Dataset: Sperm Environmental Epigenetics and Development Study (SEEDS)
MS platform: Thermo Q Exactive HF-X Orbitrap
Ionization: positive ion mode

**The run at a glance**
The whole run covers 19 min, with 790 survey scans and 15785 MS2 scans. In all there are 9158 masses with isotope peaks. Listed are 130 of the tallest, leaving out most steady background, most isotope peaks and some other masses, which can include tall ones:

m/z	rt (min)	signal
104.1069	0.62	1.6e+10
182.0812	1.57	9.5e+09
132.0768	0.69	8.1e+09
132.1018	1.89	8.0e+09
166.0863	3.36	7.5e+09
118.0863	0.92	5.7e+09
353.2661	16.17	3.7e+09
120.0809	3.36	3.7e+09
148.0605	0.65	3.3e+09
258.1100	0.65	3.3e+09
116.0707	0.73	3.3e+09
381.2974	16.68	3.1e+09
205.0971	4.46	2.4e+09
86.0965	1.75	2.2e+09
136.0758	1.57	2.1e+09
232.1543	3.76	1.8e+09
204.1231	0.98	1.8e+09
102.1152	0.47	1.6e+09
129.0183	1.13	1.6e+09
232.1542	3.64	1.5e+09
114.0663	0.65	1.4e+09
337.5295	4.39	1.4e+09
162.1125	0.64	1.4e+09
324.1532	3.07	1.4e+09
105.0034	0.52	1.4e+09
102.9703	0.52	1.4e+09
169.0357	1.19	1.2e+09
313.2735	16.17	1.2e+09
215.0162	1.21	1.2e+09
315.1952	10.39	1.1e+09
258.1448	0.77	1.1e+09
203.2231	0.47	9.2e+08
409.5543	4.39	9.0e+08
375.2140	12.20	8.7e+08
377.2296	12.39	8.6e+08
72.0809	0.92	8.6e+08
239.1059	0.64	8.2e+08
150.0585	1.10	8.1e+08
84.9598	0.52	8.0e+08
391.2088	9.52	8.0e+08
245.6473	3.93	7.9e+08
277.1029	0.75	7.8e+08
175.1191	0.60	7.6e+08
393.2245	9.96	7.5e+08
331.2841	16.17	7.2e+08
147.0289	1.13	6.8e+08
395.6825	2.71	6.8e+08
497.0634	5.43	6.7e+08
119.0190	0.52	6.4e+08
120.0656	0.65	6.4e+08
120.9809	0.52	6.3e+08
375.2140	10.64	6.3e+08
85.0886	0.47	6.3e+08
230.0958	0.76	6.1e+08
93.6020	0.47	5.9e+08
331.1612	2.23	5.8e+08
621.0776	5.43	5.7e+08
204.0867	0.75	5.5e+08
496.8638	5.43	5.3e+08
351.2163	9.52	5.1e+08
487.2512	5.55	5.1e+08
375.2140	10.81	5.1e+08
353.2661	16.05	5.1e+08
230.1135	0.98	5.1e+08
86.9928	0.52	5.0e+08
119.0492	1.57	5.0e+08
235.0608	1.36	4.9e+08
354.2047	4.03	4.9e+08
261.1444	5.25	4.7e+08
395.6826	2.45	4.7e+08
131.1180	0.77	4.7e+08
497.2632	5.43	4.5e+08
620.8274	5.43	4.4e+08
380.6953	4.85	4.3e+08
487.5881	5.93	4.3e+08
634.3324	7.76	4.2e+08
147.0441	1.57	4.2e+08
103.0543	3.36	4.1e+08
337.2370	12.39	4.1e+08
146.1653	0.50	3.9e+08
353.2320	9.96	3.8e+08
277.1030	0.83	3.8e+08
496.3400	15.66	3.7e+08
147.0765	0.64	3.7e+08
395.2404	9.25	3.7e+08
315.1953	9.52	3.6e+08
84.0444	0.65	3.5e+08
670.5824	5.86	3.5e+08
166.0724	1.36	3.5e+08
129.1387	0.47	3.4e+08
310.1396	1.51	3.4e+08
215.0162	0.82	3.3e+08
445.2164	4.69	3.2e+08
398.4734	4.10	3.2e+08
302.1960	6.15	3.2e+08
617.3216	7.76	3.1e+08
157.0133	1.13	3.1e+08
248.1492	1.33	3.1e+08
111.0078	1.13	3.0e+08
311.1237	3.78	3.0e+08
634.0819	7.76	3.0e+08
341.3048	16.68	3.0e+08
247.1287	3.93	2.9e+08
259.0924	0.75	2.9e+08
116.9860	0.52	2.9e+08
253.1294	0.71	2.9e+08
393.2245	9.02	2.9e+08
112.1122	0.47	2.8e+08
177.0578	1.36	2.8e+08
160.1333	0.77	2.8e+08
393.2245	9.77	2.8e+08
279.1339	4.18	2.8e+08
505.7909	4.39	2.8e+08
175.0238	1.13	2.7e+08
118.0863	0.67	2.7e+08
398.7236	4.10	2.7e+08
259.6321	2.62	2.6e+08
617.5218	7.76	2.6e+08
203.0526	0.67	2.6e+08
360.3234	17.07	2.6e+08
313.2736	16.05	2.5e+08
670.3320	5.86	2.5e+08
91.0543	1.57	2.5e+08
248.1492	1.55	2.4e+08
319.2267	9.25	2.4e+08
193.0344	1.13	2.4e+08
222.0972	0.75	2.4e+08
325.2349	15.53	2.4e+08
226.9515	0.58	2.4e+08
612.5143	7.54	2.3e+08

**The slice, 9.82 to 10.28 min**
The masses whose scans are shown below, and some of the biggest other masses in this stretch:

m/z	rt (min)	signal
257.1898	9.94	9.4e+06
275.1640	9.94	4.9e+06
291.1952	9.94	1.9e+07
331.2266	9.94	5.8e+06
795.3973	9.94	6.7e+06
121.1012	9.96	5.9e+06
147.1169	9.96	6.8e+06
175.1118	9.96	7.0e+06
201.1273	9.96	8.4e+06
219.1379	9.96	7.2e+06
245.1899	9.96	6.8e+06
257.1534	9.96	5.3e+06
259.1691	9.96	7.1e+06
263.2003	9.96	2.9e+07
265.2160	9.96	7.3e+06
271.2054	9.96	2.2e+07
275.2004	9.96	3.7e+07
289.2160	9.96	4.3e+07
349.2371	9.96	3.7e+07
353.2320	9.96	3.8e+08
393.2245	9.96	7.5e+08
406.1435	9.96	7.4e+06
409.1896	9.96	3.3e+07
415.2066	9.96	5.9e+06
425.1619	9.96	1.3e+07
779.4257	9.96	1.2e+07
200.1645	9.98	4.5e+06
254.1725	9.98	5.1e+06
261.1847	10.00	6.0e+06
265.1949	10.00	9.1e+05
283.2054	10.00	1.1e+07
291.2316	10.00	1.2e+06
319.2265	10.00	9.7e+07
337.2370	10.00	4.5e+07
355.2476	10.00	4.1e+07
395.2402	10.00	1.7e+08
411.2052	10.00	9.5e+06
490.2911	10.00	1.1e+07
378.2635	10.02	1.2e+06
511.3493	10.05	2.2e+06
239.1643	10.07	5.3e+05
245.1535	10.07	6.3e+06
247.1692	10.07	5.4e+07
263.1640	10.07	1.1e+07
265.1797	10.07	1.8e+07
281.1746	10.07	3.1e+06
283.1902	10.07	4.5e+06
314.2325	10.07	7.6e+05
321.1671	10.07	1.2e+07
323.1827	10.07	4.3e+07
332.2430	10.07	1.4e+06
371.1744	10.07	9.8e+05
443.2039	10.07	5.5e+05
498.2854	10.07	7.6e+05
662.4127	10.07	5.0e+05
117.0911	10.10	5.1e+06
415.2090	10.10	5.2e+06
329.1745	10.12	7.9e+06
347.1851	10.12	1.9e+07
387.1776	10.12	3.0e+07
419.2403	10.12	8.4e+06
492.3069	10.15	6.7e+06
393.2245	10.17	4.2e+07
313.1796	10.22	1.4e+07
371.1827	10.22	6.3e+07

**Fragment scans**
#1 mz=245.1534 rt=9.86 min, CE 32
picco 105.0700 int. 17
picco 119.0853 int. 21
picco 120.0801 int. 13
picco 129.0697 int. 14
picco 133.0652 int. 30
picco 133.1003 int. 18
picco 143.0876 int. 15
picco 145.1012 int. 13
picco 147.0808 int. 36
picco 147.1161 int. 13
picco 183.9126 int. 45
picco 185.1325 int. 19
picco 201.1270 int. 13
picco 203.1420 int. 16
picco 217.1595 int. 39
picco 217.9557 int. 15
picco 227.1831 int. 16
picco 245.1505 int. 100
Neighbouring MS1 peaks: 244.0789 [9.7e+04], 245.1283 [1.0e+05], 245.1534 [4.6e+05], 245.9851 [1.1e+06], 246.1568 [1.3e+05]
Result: Neutral losses: CO to 217.1595, C2H2O to 203.1420, C2H4O2 to 185.1325. Fragments with one fitting formula: 145.1012 C11H13+, 129.0697 C10H9+, 119.0853 C9H11+, 105.0700 C8H9+.

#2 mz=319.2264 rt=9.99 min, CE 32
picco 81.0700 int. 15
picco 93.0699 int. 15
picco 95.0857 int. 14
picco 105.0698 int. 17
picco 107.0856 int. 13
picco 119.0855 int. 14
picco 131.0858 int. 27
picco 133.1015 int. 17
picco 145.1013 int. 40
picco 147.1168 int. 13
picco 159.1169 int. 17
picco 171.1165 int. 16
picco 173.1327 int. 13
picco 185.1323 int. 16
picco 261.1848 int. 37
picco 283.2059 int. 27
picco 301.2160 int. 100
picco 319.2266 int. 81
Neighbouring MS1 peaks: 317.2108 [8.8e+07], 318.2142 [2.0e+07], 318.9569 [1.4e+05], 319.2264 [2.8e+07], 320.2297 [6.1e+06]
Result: The ion is C20H31O3+.
Assigned peaks:
- 81.0700 C6H9+
- 93.0699 C7H9+
- 95.0857 C7H11+
- 105.0698 C8H9+
- 107.0856 C8H11+
- 119.0855 C9H11+
- 131.0858 C10H11+
- 133.1015 C10H13+
- 145.1013 C11H13+
- 147.1168 C11H15+
- 159.1169 C12H15+
- 171.1165 C13H15+
- 173.1327 C13H17+
- 185.1323 C14H17+
- 261.1848 C17H25O2+ (C3H6O lost)
- 283.2059 C20H27O+ (2 H2O lost)
- 301.2160 C20H29O2+ (H2O lost)
- 319.2266 C20H31O3+ precursor

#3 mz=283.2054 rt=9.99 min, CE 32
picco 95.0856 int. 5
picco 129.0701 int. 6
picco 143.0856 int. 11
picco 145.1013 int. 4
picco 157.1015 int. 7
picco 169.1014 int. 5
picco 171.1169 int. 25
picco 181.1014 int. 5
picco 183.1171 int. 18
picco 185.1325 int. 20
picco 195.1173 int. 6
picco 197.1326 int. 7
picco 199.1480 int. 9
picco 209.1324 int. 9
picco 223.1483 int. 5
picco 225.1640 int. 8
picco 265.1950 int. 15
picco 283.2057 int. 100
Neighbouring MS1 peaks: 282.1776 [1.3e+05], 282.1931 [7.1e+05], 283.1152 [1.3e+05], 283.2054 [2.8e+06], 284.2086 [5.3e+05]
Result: Elutes with scan 2, whose fragments include this mass, so it may be a piece formed before the scan. From this scan alone: The ion is C20H27O+.
Assigned peaks:
- 95.0856 C7H11+
- 129.0701 C10H9+
- 143.0856 C11H11+
- 145.1013 C11H13+
- 157.1015 C12H13+
- 169.1014 C13H13+
- 171.1169 C13H15+
- 181.1014 C14H13+
- 183.1171 C14H15+
- 185.1325 C14H17+ (C6H10O lost)
- 195.1173 C15H15+ (C5H12O lost)
- 197.1326 C15H17+ (C5H10O lost)
- 199.1480 C15H19+ (C5H8O lost)
- 209.1324 C16H17+ (C4H10O lost)
- 223.1483 C17H19+ (C3H8O lost)
- 225.1640 C17H21+ (C3H6O lost)
- 265.1950 C20H25+ (H2O lost)
- 283.2057 C20H27O+ precursor

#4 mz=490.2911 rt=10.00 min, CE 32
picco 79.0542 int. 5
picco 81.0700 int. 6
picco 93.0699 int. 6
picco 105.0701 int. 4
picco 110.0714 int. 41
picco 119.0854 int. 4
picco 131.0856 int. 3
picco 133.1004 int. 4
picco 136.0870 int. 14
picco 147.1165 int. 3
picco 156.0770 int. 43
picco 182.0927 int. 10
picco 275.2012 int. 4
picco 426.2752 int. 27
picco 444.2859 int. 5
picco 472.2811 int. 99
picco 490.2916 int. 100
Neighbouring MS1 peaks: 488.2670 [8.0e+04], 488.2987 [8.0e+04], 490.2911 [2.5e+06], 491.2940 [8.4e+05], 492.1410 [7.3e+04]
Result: The ion is C26H40N3O6+.
Assigned peaks:
- 79.0542 C6H7+
- 81.0700 C6H9+
- 93.0699 C7H9+
- 105.0701 C8H9+
- 110.0714 C5H8N3+
- 136.0870 C7H10N3+
- 156.0770 C6H10N3O2+
- 182.0927 C8H12N3O2+
- 275.2012 C18H27O2+
- 426.2752 C25H36N3O3+ (CH2O2 + H2O lost)
- 444.2859 C25H38N3O4+ (CH2O2 lost)
- 472.2811 C26H38N3O5+ (H2O lost)
- 490.2916 C26H40N3O6+ precursor

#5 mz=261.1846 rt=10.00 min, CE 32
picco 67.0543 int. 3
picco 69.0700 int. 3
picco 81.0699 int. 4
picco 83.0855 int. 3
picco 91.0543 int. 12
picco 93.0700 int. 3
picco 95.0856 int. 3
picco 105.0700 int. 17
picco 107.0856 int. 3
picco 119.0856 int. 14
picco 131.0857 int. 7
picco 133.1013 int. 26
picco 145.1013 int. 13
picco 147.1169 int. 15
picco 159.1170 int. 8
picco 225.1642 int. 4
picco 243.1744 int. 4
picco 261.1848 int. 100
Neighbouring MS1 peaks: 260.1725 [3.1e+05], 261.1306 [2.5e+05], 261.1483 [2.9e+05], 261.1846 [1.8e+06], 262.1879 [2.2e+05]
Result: Comes out with scan 2, whose fragments include this mass, so it may be a piece formed before the scan. Going by this scan only: The ion is C17H25O2+.
Assigned peaks:
- 67.0543 C5H7+
- 69.0700 C5H9+
- 81.0699 C6H9+
- 83.0855 C6H11+
- 91.0543 C7H7+
- 93.0700 C7H9+
- 95.0856 C7H11+
- 105.0700 C8H9+
- 107.0856 C8H11+
- 119.0856 C9H11+
- 131.0857 C10H11+
- 133.1013 C10H13+
- 145.1013 C11H13+
- 147.1169 C11H15+
- 159.1170 C12H15+
- 225.1642 C17H21+ (2 H2O lost)
- 243.1744 C17H23O+ (H2O lost)
- 261.1848 C17H25O2+ precursor

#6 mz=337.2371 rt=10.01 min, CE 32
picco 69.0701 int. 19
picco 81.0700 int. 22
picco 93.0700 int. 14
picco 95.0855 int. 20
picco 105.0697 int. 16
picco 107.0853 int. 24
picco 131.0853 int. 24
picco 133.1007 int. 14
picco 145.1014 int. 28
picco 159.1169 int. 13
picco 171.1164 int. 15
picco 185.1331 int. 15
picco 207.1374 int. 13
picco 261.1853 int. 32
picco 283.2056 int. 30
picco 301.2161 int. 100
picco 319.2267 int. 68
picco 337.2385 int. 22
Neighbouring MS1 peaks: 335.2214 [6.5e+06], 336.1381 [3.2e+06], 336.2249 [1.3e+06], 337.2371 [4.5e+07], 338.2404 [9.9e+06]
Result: The ion is C20H33O4+.
Assigned peaks:
- 69.0701 C5H9+
- 81.0700 C6H9+
- 93.0700 C7H9+
- 95.0855 C7H11+
- 105.0697 C8H9+
- 107.0853 C8H11+
- 131.0853 C10H11+
- 133.1007 C10H13+
- 145.1014 C11H13+
- 159.1169 C12H15+
- 171.1164 C13H15+
- 185.1331 C14H17+
- 207.1374 C13H19O2+
- 261.1853 C17H25O2+ (C3H8O2 lost)
- 283.2056 C20H27O+ (3 H2O lost)
- 301.2161 C20H29O2+ (2 H2O lost)
- 319.2267 C20H31O3+ (H2O lost)
- 337.2385 C20H33O4+ precursor

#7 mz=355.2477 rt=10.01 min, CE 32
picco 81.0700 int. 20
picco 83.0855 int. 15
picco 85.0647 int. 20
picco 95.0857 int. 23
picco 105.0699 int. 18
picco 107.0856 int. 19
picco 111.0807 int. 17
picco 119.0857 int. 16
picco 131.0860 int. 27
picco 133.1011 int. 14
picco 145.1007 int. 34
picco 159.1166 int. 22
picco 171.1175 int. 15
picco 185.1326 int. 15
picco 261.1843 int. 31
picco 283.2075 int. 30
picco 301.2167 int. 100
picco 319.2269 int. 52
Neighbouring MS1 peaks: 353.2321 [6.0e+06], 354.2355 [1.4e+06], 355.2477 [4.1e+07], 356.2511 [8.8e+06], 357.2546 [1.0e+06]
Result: The ion is C20H35O5+.
Structure candidates for C20H34O5 [M+H]+, most likely first:
- CC1CCC2(CO)C(C(=O)O)=CCCC2C1(C)CCC(CO)CCO 0.06
- dinoprost, CCCCCC(O)C=CC1C(O)CC(O)C1CC=CCCCC(=O)O 0.05
- not listed 0.89
Assigned peaks:
- 81.0700 C6H9+
- 83.0855 C6H11+
- 85.0647 C5H9O+
- 95.0857 C7H11+
- 105.0699 C8H9+
- 107.0856 C8H11+
- 111.0807 C7H11O+
- 119.0857 C9H11+
- 131.0860 C10H11+
- 133.1011 C10H13+
- 145.1007 C11H13+
- 159.1166 C12H15+
- 171.1175 C13H15+
- 185.1326 C14H17+
- 261.1843 C17H25O2+
- 301.2167 C20H29O2+ (3 H2O lost)
- 319.2269 C20H31O3+ (2 H2O lost)

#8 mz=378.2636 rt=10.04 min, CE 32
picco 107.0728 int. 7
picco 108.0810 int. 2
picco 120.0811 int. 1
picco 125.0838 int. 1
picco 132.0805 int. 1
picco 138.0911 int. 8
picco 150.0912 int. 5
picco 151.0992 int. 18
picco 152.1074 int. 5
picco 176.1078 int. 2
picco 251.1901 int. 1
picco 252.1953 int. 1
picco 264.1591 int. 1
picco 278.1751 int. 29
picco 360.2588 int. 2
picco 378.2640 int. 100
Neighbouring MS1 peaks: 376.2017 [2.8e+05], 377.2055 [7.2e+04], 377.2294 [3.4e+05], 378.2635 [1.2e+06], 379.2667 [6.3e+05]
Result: The ion is C22H36NO4+.
Assigned peaks:
- 107.0728 C7H9N+•
- 108.0810 C7H10N+
- 120.0811 C8H10N+
- 138.0911 C8H12NO+
- 150.0912 C9H12NO+
- 151.0992 C9H13NO+•
- 152.1074 C9H14NO+
- 176.1078 C11H14NO+
- 252.1953 C15H26NO2+
- 278.1751 C16H24NO3+
- 378.2640 C22H36NO4+ precursor

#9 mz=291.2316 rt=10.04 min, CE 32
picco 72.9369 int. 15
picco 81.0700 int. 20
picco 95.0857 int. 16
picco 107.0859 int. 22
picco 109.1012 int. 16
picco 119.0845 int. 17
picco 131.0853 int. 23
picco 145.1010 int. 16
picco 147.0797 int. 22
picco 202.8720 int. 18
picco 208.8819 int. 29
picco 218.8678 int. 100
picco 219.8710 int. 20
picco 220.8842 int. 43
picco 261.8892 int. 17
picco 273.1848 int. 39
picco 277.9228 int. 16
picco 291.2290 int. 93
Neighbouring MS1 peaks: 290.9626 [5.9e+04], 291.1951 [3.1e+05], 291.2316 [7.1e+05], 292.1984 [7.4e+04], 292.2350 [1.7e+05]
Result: Fragments with one fitting formula: 145.1010 C11H13+, 131.0853 C10H11+, 109.1012 C8H13+, 107.0859 C8H11+, 95.0857 C7H11+, 81.0700 C6H9+.

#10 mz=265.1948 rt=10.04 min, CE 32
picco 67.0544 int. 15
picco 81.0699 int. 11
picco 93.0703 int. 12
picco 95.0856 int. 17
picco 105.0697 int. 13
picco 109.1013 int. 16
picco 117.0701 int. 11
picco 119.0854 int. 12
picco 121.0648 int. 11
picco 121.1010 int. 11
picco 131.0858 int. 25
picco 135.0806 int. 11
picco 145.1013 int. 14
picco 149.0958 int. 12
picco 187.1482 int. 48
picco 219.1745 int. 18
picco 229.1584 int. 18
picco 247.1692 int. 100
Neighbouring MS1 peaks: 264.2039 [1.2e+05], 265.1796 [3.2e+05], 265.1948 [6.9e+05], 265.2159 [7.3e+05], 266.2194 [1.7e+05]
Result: The ion is C20H25+. A better scan would help confirm this. The spectrum may be mixed.
Assigned peaks:
- 67.0544 C5H7+
- 81.0699 C6H9+
- 93.0703 C7H9+
- 95.0856 C7H11+
- 105.0697 C8H9+
- 109.1013 C8H13+
- 117.0701 C9H9+
- 119.0854 C9H11+
- 121.1010 C9H13+
- 131.0858 C10H11+
- 145.1013 C11H13+
- 187.1482 C14H19+ (C6H6 lost)

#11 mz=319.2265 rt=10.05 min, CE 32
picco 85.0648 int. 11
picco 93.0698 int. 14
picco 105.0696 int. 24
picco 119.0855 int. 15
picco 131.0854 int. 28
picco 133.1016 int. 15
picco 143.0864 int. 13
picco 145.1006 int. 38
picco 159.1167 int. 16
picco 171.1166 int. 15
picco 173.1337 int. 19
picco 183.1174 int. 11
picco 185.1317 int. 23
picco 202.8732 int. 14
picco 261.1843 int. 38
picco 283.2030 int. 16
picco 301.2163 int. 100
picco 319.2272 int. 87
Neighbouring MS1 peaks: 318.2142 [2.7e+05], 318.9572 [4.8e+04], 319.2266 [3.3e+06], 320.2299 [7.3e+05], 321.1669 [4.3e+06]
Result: Elutes with scan 7, and the two masses fit one molecule, C20H34O5, as [M+H]+ there and [M+H-2H2O]+ here. So this ion is probably C20H31O3+.
Assigned peaks:
- 85.0648 C5H9O+
- 93.0698 C7H9+
- 105.0696 C8H9+
- 119.0855 C9H11+
- 131.0854 C10H11+
- 133.1016 C10H13+
- 143.0864 C11H11+
- 145.1006 C11H13+
- 159.1167 C12H15+
- 171.1166 C13H15+
- 185.1317 C14H17+
- 261.1843 C17H25O2+ (C3H6O lost)
- 301.2163 C20H29O2+ (H2O lost)
- 319.2272 C20H31O3+ precursor

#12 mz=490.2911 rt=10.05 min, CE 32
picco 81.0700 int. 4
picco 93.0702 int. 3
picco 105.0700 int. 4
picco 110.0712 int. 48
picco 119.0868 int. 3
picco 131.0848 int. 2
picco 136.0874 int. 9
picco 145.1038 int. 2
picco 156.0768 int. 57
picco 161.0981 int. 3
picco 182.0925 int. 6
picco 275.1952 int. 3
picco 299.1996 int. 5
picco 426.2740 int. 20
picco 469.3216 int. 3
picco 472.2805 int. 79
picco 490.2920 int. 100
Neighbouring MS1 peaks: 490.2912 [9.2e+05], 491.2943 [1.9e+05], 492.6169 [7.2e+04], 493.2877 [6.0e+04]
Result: The ion is C26H40N3O6+.
Assigned peaks:
- 81.0700 C6H9+
- 105.0700 C8H9+
- 110.0712 C5H8N3+
- 136.0874 C7H10N3+
- 156.0768 C6H10N3O2+
- 182.0925 C8H12N3O2+
- 426.2740 C25H36N3O3+ (CH2O2 + H2O lost)
- 472.2805 C26H38N3O5+ (H2O lost)
- 490.2920 C26H40N3O6+ precursor

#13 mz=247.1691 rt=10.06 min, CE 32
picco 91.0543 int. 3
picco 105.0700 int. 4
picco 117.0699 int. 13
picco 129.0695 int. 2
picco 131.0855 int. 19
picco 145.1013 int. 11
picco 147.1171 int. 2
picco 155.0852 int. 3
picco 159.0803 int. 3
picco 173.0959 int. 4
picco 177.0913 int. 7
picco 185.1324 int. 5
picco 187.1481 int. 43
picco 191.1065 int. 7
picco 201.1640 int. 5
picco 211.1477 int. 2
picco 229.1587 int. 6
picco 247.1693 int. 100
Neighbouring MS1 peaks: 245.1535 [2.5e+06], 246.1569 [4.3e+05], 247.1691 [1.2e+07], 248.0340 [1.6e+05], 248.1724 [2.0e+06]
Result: The ion is C16H23O2+.
Assigned peaks:
- 91.0543 C7H7+
- 105.0700 C8H9+
- 117.0699 C9H9+
- 129.0695 C10H9+
- 131.0855 C10H11+
- 145.1013 C11H13+
- 147.1171 C11H15+
- 159.0803 C11H11O+ (C5H12O lost)
- 173.0959 C12H13O+ (C4H10O lost)
- 177.0913 C11H13O2+ (C5H10 lost)
- 185.1324 C14H17+ (C2H6O2 lost)
- 187.1481 C14H19+ (C2H4O2 lost)
- 191.1065 C12H15O2+ (C4H8 lost)
- 201.1640 C15H21+ (CH2O2 lost)
- 211.1477 C16H19+ (2 H2O lost)
- 229.1587 C16H21O+ (H2O lost)
- 247.1693 C16H23O2+ precursor

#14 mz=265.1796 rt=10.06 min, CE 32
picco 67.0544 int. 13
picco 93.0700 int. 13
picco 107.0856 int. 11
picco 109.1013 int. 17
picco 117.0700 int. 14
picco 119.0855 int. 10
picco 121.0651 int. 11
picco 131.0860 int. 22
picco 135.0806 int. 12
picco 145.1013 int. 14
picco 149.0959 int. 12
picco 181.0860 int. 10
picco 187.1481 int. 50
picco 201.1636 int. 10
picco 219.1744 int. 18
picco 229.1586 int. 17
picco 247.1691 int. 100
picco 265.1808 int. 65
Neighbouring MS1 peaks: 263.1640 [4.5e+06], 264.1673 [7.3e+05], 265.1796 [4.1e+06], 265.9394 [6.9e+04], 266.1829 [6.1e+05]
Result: The ion is C16H25O3+.
Assigned peaks:
- 67.0544 C5H7+
- 93.0700 C7H9+
- 107.0856 C8H11+
- 109.1013 C8H13+
- 117.0700 C9H9+
- 119.0855 C9H11+
- 121.0651 C8H9O+
- 131.0860 C10H11+
- 135.0806 C9H11O+
- 145.1013 C11H13+
- 149.0959 C10H13O+
- 181.0860 C10H13O3+ (C6H12 lost)
- 187.1481 C14H19+ (C2H6O3 lost)
- 201.1636 C15H21+ (CH2O2 + H2O lost)
- 219.1744 C15H23O+ (CH2O2 lost)
- 229.1586 C16H21O+ (2 H2O lost)
- 247.1691 C16H23O2+ (H2O lost)
- 265.1808 C16H25O3+ precursor

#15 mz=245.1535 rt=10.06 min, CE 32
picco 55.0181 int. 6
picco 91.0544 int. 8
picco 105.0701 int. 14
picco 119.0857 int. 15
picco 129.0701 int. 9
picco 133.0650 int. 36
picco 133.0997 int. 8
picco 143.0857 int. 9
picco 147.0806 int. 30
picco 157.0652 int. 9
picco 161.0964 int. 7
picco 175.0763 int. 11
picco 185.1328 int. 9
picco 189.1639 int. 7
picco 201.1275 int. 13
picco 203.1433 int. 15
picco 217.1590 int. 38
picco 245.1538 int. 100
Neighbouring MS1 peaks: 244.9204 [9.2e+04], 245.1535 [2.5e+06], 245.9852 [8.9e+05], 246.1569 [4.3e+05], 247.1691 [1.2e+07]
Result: The ion is C16H21O2+.
Assigned peaks:
- 55.0181 C3H3O+
- 91.0544 C7H7+
- 105.0701 C8H9+
- 119.0857 C9H11+
- 129.0701 C10H9+
- 133.0650 C9H9O+
- 143.0857 C11H11+
- 147.0806 C10H11O+ (C6H10O lost)
- 157.0652 C11H9O+ (C5H12O lost)
- 161.0964 C11H13O+ (C5H8O lost)
- 175.0763 C11H11O2+ (C5H10 lost)
- 185.1328 C14H17+ (C2H4O2 lost)
- 189.1639 C14H21+ (C2O2 lost)
- 201.1275 C14H17O+ (C2H4O lost)
- 203.1433 C14H19O+ (C2H2O lost)
- 217.1590 C15H21O+ (CO lost)
- 245.1538 C16H21O2+ precursor

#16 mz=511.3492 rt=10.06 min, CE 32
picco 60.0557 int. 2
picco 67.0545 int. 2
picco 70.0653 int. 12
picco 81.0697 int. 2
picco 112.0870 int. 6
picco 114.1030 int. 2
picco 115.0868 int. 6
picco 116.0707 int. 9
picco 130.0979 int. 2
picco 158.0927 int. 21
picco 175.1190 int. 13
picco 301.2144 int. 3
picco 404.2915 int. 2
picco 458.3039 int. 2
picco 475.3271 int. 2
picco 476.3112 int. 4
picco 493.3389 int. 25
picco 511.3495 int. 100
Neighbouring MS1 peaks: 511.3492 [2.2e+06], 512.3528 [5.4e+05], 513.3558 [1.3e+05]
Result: Likely formula C26H46N4O6 ([M+H]+, ion C26H47N4O6+).
Structure candidates for C26H46N4O6 [M+H]+, most likely first:
- CCCCCC(O)C=CC1C(O)CC(=O)C1CCCCCCC(=O)NC(CCCNC(=N)N)C(=O)O (in silico) 0.09
- CCCCCC(O)C=CC1C2CC(OO2)C1CCCCCCC(=O)NC(CCCNC(=N)N)C(=O)O (in silico) 0.03
- not listed 0.88
Assigned peaks:
- 67.0545 C5H7+
- 70.0653 C4H8N+
- 81.0697 C6H9+
- 112.0870 C5H10N3+
- 114.1030 C5H12N3+
- 115.0868 C5H11N2O+
- 116.0707 C5H10NO2+
- 130.0979 C5H12N3O+
- 158.0927 C6H12N3O2+
- 175.1190 C6H15N4O2+
- 301.2144 C18H27N3O+•
- 404.2915 C23H38N3O3+
- 475.3271 C26H43N4O4+ (2 H2O lost)
- 476.3112 C26H42N3O5+ (H2O + NH3 lost)
- 493.3389 C26H45N4O5+ (H2O lost)
- 511.3495 C26H47N4O6+ precursor

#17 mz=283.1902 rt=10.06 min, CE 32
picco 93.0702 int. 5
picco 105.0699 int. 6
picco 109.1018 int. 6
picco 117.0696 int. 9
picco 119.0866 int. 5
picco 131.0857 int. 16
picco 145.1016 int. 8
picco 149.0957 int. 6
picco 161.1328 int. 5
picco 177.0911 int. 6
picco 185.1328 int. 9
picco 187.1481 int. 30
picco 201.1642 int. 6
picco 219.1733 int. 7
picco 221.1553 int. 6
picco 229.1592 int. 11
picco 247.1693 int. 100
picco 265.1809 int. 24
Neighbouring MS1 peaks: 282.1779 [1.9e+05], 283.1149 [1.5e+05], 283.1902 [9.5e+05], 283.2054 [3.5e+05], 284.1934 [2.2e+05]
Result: The ion is C16H27O4+.
Assigned peaks:
- 93.0702 C7H9+
- 105.0699 C8H9+
- 109.1018 C8H13+
- 117.0696 C9H9+
- 119.0866 C9H11+
- 131.0857 C10H11+
- 145.1016 C11H13+
- 149.0957 C10H13O+
- 161.1328 C12H17+
- 185.1328 C14H17+
- 187.1481 C14H19+
- 201.1642 C15H21+
- 229.1592 C16H21O+ (3 H2O lost)
- 247.1693 C16H23O2+ (2 H2O lost)
- 265.1809 C16H25O3+ (H2O lost)

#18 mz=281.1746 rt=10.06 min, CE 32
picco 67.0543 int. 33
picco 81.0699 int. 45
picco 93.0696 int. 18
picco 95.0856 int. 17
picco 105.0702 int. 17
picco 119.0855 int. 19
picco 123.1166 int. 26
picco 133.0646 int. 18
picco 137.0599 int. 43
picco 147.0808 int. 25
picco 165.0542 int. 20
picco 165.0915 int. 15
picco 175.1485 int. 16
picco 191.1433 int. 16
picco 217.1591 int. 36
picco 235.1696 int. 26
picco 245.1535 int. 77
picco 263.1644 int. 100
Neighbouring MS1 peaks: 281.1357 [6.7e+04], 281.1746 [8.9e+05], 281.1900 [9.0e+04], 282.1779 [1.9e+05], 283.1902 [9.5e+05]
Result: Likely formula C16H24O4 ([M+H]+, ion C16H25O4+).
Structure candidates, most likely first:
- CC1CCCC=CC2CC(O)CC2C(O)C=CC(=O)O1 as [M+H]+ 0.31
- Tetranor-PGE1, CCCCCC(O)C=CC1C(O)CC(=O)C1CCC(=O)O as [M+H-H2O]+ 0.04
- not listed 0.65
Assigned peaks:
- 67.0543 C5H7+
- 81.0699 C6H9+
- 93.0696 C7H9+
- 95.0856 C7H11+
- 105.0702 C8H9+
- 119.0855 C9H11+
- 123.1166 C9H15+
- 133.0646 C9H9O+
- 137.0599 C8H9O2+
- 147.0808 C10H11O+
- 165.0542 C9H9O3+
- 165.0915 C10H13O2+
- 175.1485 C13H19+
- 191.1433 C13H19O+ (C3H6O3 lost)
- 217.1591 C15H21O+ (CH2O2 + H2O lost)
- 235.1696 C15H23O2+ (CH2O2 lost)
- 245.1535 C16H21O2+ (2 H2O lost)
- 263.1644 C16H23O3+ (H2O lost)

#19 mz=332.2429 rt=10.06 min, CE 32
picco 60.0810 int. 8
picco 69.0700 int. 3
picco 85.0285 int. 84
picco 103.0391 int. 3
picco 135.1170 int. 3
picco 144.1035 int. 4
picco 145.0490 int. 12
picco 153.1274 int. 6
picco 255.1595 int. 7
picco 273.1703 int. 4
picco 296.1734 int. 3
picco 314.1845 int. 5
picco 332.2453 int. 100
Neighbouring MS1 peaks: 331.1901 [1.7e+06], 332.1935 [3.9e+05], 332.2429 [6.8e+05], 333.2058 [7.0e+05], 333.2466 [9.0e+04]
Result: CAR 10:0;O, C17H33NO5, [M+H]+; acylcarnitine by its class-specific fragments.
Assigned peaks:
- 60.0810 C3H10N+
- 85.0285 C4H5O2+
- 145.0490 C6H9O4+
- 153.1274 C10H17O+
- 255.1595 C14H23O4+
- 273.1703 C14H25O5+ (C3H9N lost)
- 332.2453 C17H34NO5+ precursor

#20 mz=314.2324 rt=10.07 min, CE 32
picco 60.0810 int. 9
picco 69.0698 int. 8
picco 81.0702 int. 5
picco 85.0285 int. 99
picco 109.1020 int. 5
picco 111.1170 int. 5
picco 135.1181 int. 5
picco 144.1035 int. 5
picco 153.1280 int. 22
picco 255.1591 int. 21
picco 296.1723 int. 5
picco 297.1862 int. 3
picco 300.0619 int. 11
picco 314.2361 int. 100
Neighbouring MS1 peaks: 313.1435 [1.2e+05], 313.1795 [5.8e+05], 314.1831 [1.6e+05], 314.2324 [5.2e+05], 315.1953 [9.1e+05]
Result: Elutes with scan 19, and the two masses fit one molecule, C17H33NO5, as [M+H]+ there and [M+H-H2O]+ here. Going by this scan only: acylcarnitine; CAR 10:1; C17H31NO4; [M+H]+. The chain is known only by its carbons and double bonds.
Assigned peaks:
- 60.0810 C3H10N+
- 69.0698 C5H9+
- 81.0702 C6H9+
- 85.0285 C4H5O2+
- 109.1020 C8H13+
- 111.1170 C8H15+
- 153.1280 C10H17O+
- 255.1591 C14H23O4+ (C3H9N lost)
- 314.2361 C17H32NO4+ precursor

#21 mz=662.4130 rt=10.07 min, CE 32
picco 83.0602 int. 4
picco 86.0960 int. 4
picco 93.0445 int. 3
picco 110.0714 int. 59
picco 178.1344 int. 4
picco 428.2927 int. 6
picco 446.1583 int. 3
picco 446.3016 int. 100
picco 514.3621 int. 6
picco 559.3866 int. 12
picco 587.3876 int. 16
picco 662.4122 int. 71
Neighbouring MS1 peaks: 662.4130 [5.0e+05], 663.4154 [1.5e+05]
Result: Formula candidates: C34H56N5O8+, score 0.10. Fragments with one fitting formula: 110.0714 C5H8N3+. Often a marker: 110.0714 (histidine immonium); isomers are possible.

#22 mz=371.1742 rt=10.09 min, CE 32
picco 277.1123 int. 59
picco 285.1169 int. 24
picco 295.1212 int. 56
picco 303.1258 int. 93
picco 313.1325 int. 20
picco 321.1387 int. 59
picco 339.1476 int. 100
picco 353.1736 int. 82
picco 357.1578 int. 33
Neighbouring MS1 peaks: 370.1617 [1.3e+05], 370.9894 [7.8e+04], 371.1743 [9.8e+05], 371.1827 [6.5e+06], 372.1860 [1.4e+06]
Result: Reads as metal adduct ion. The spectrum may be mixed.

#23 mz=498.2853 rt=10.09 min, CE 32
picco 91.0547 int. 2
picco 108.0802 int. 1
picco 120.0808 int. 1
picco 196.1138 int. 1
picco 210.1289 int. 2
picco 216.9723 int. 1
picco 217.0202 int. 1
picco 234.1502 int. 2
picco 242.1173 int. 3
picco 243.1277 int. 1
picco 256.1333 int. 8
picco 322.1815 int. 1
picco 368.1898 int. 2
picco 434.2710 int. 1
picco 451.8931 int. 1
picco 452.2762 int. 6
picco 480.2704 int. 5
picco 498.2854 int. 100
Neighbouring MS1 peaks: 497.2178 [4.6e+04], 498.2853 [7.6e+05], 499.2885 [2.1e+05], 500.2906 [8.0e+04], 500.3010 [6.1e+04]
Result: Likely formula C29H39NO6 ([M+H]+, ion C29H40NO6+).
Assigned peaks:
- 91.0547 C7H7+
- 108.0802 C7H10N+
- 120.0808 C8H10N+
- 210.1289 C15H16N+
- 242.1173 C15H16NO2+
- 256.1333 C16H18NO2+
- 322.1815 C21H24NO2+
- 434.2710 C28H36NO3+ (CH2O2 + H2O lost)
- 498.2854 C29H40NO6+ precursor

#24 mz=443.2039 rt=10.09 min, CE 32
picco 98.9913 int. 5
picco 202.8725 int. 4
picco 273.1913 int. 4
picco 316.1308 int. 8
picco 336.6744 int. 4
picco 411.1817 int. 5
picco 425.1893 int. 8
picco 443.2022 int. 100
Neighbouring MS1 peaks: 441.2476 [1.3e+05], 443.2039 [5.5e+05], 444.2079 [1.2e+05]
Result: Ion formula probably C23H32NaO7+. A better scan would help confirm this.

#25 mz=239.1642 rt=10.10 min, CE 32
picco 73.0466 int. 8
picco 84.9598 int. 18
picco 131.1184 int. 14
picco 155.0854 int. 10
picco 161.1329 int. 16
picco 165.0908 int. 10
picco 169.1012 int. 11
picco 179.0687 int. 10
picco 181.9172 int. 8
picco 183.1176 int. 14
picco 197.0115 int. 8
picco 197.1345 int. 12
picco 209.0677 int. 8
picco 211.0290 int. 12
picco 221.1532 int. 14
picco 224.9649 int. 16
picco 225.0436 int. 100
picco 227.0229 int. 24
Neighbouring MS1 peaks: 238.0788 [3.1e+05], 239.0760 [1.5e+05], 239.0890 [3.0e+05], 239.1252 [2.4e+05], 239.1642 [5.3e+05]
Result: The ion is C14H23O3+. A better scan would help confirm this. The spectrum may be mixed.

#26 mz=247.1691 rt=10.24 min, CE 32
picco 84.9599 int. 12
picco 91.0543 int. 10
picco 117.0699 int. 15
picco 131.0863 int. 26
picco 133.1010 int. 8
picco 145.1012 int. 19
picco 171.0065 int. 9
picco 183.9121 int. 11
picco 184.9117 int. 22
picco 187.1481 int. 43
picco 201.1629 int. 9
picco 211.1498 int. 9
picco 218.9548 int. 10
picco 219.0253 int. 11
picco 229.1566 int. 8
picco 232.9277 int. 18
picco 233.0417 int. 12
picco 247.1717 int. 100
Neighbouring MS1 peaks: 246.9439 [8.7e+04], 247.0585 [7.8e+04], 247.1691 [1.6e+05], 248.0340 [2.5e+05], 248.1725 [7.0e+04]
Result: Appears at about the same time as scan 17, and together they fit one molecule, C16H26O4, as [M+H]+ there and [M+H-2H2O]+ here. Going by this scan only: Neutral losses: C2H4O2 to 187.1481. Fragments with one fitting formula: 145.1012 C11H13+, 133.1010 C10H13+, 117.0699 C9H9+, 91.0543 C7H7+. Often a marker: 91.0543 (benzyl or tropylium); isomers are possible. The spectrum may be mixed.

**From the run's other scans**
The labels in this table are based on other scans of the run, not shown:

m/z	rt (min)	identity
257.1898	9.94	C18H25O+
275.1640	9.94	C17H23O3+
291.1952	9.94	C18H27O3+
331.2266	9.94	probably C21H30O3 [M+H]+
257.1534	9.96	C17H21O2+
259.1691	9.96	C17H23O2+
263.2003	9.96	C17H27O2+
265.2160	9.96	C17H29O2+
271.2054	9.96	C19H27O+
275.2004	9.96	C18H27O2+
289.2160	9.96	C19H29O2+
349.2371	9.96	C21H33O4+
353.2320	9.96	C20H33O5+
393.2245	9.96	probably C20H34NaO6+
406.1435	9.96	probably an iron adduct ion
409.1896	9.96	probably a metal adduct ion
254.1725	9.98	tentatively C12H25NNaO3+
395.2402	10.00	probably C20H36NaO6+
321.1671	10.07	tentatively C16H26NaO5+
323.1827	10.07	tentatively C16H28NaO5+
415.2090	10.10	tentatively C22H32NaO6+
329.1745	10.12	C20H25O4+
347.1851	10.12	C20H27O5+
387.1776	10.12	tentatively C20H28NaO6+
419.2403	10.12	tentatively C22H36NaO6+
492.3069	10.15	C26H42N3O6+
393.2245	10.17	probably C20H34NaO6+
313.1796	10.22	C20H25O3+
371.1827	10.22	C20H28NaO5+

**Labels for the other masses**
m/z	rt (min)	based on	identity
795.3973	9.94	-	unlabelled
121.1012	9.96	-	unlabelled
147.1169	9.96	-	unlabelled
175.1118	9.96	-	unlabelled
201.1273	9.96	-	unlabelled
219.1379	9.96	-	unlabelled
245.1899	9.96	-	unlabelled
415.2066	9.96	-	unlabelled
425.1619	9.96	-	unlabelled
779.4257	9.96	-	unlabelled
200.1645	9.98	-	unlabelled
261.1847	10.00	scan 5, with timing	C17H25O2+, probably an in-source fragment of the molecule that gives 355.2476 (C20H34O5)
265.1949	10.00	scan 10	probably C20H25+ (the spectrum may be mixed)
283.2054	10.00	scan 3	C20H27O+
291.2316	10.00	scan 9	unlabelled
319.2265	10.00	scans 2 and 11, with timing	probably [M+H-2H2O]+ of the molecule that gives 355.2476 (C20H34O5)
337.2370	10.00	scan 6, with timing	probably [M+H-H2O]+ of the molecule that gives 355.2476 (C20H34O5)
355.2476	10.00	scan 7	C20H35O5+, which with 337.2370, 319.2265 and 261.1847 fits [M+H]+ of C20H34O5
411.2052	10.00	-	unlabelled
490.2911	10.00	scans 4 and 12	C26H40N3O6+
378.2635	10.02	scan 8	C22H36NO4+
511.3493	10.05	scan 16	probably C26H46N4O6 [M+H]+
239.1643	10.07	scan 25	probably C14H23O3+ (the spectrum may be mixed)
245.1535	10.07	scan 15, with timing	probably [M+H-2H2O]+ of the molecule that gives 281.1746 (C16H24O4)
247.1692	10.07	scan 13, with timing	probably [M+H-2H2O]+ of the molecule that gives 283.1902 (C16H26O4)
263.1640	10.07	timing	probably [M+H-H2O]+ of the molecule that gives 281.1746 (C16H24O4)
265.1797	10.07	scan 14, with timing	probably [M+H-H2O]+ of the molecule that gives 283.1902 (C16H26O4)
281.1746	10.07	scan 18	probably C16H24O4 [M+H]+
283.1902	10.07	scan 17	C16H27O4+, which with 265.1797 and 247.1692 fits [M+H]+ of C16H26O4
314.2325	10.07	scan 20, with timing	CAR 10:1, C17H31NO4 [M+H]+, though it may just be [M+H-H2O]+ of the molecule that gives 332.2430 (CAR 10:0;O)
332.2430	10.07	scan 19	CAR 10:0;O, C17H33NO5 [M+H]+
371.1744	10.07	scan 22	probably a metal adduct ion
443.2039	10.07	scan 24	tentatively C23H32NaO7+
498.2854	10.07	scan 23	probably C29H39NO6 [M+H]+
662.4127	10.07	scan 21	unlabelled
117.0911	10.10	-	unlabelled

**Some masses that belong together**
- At 10.00 min, 4 masses probably come from one molecule, C20H34O5: 355.2476 [M+H]+, 337.2370 [M+H-H2O]+, 319.2265 [M+H-2H2O]+ and 261.1847 fragment.
- At 10.07 min, 3 masses probably come from one molecule, C16H24O4: 281.1746 [M+H]+, 263.1640 [M+H-H2O]+ and 245.1535 [M+H-2H2O]+.
- At 10.07 min, 3 masses probably come from one molecule, C16H26O4: 283.1902 [M+H]+, 265.1797 [M+H-H2O]+ and 247.1692 [M+H-2H2O]+.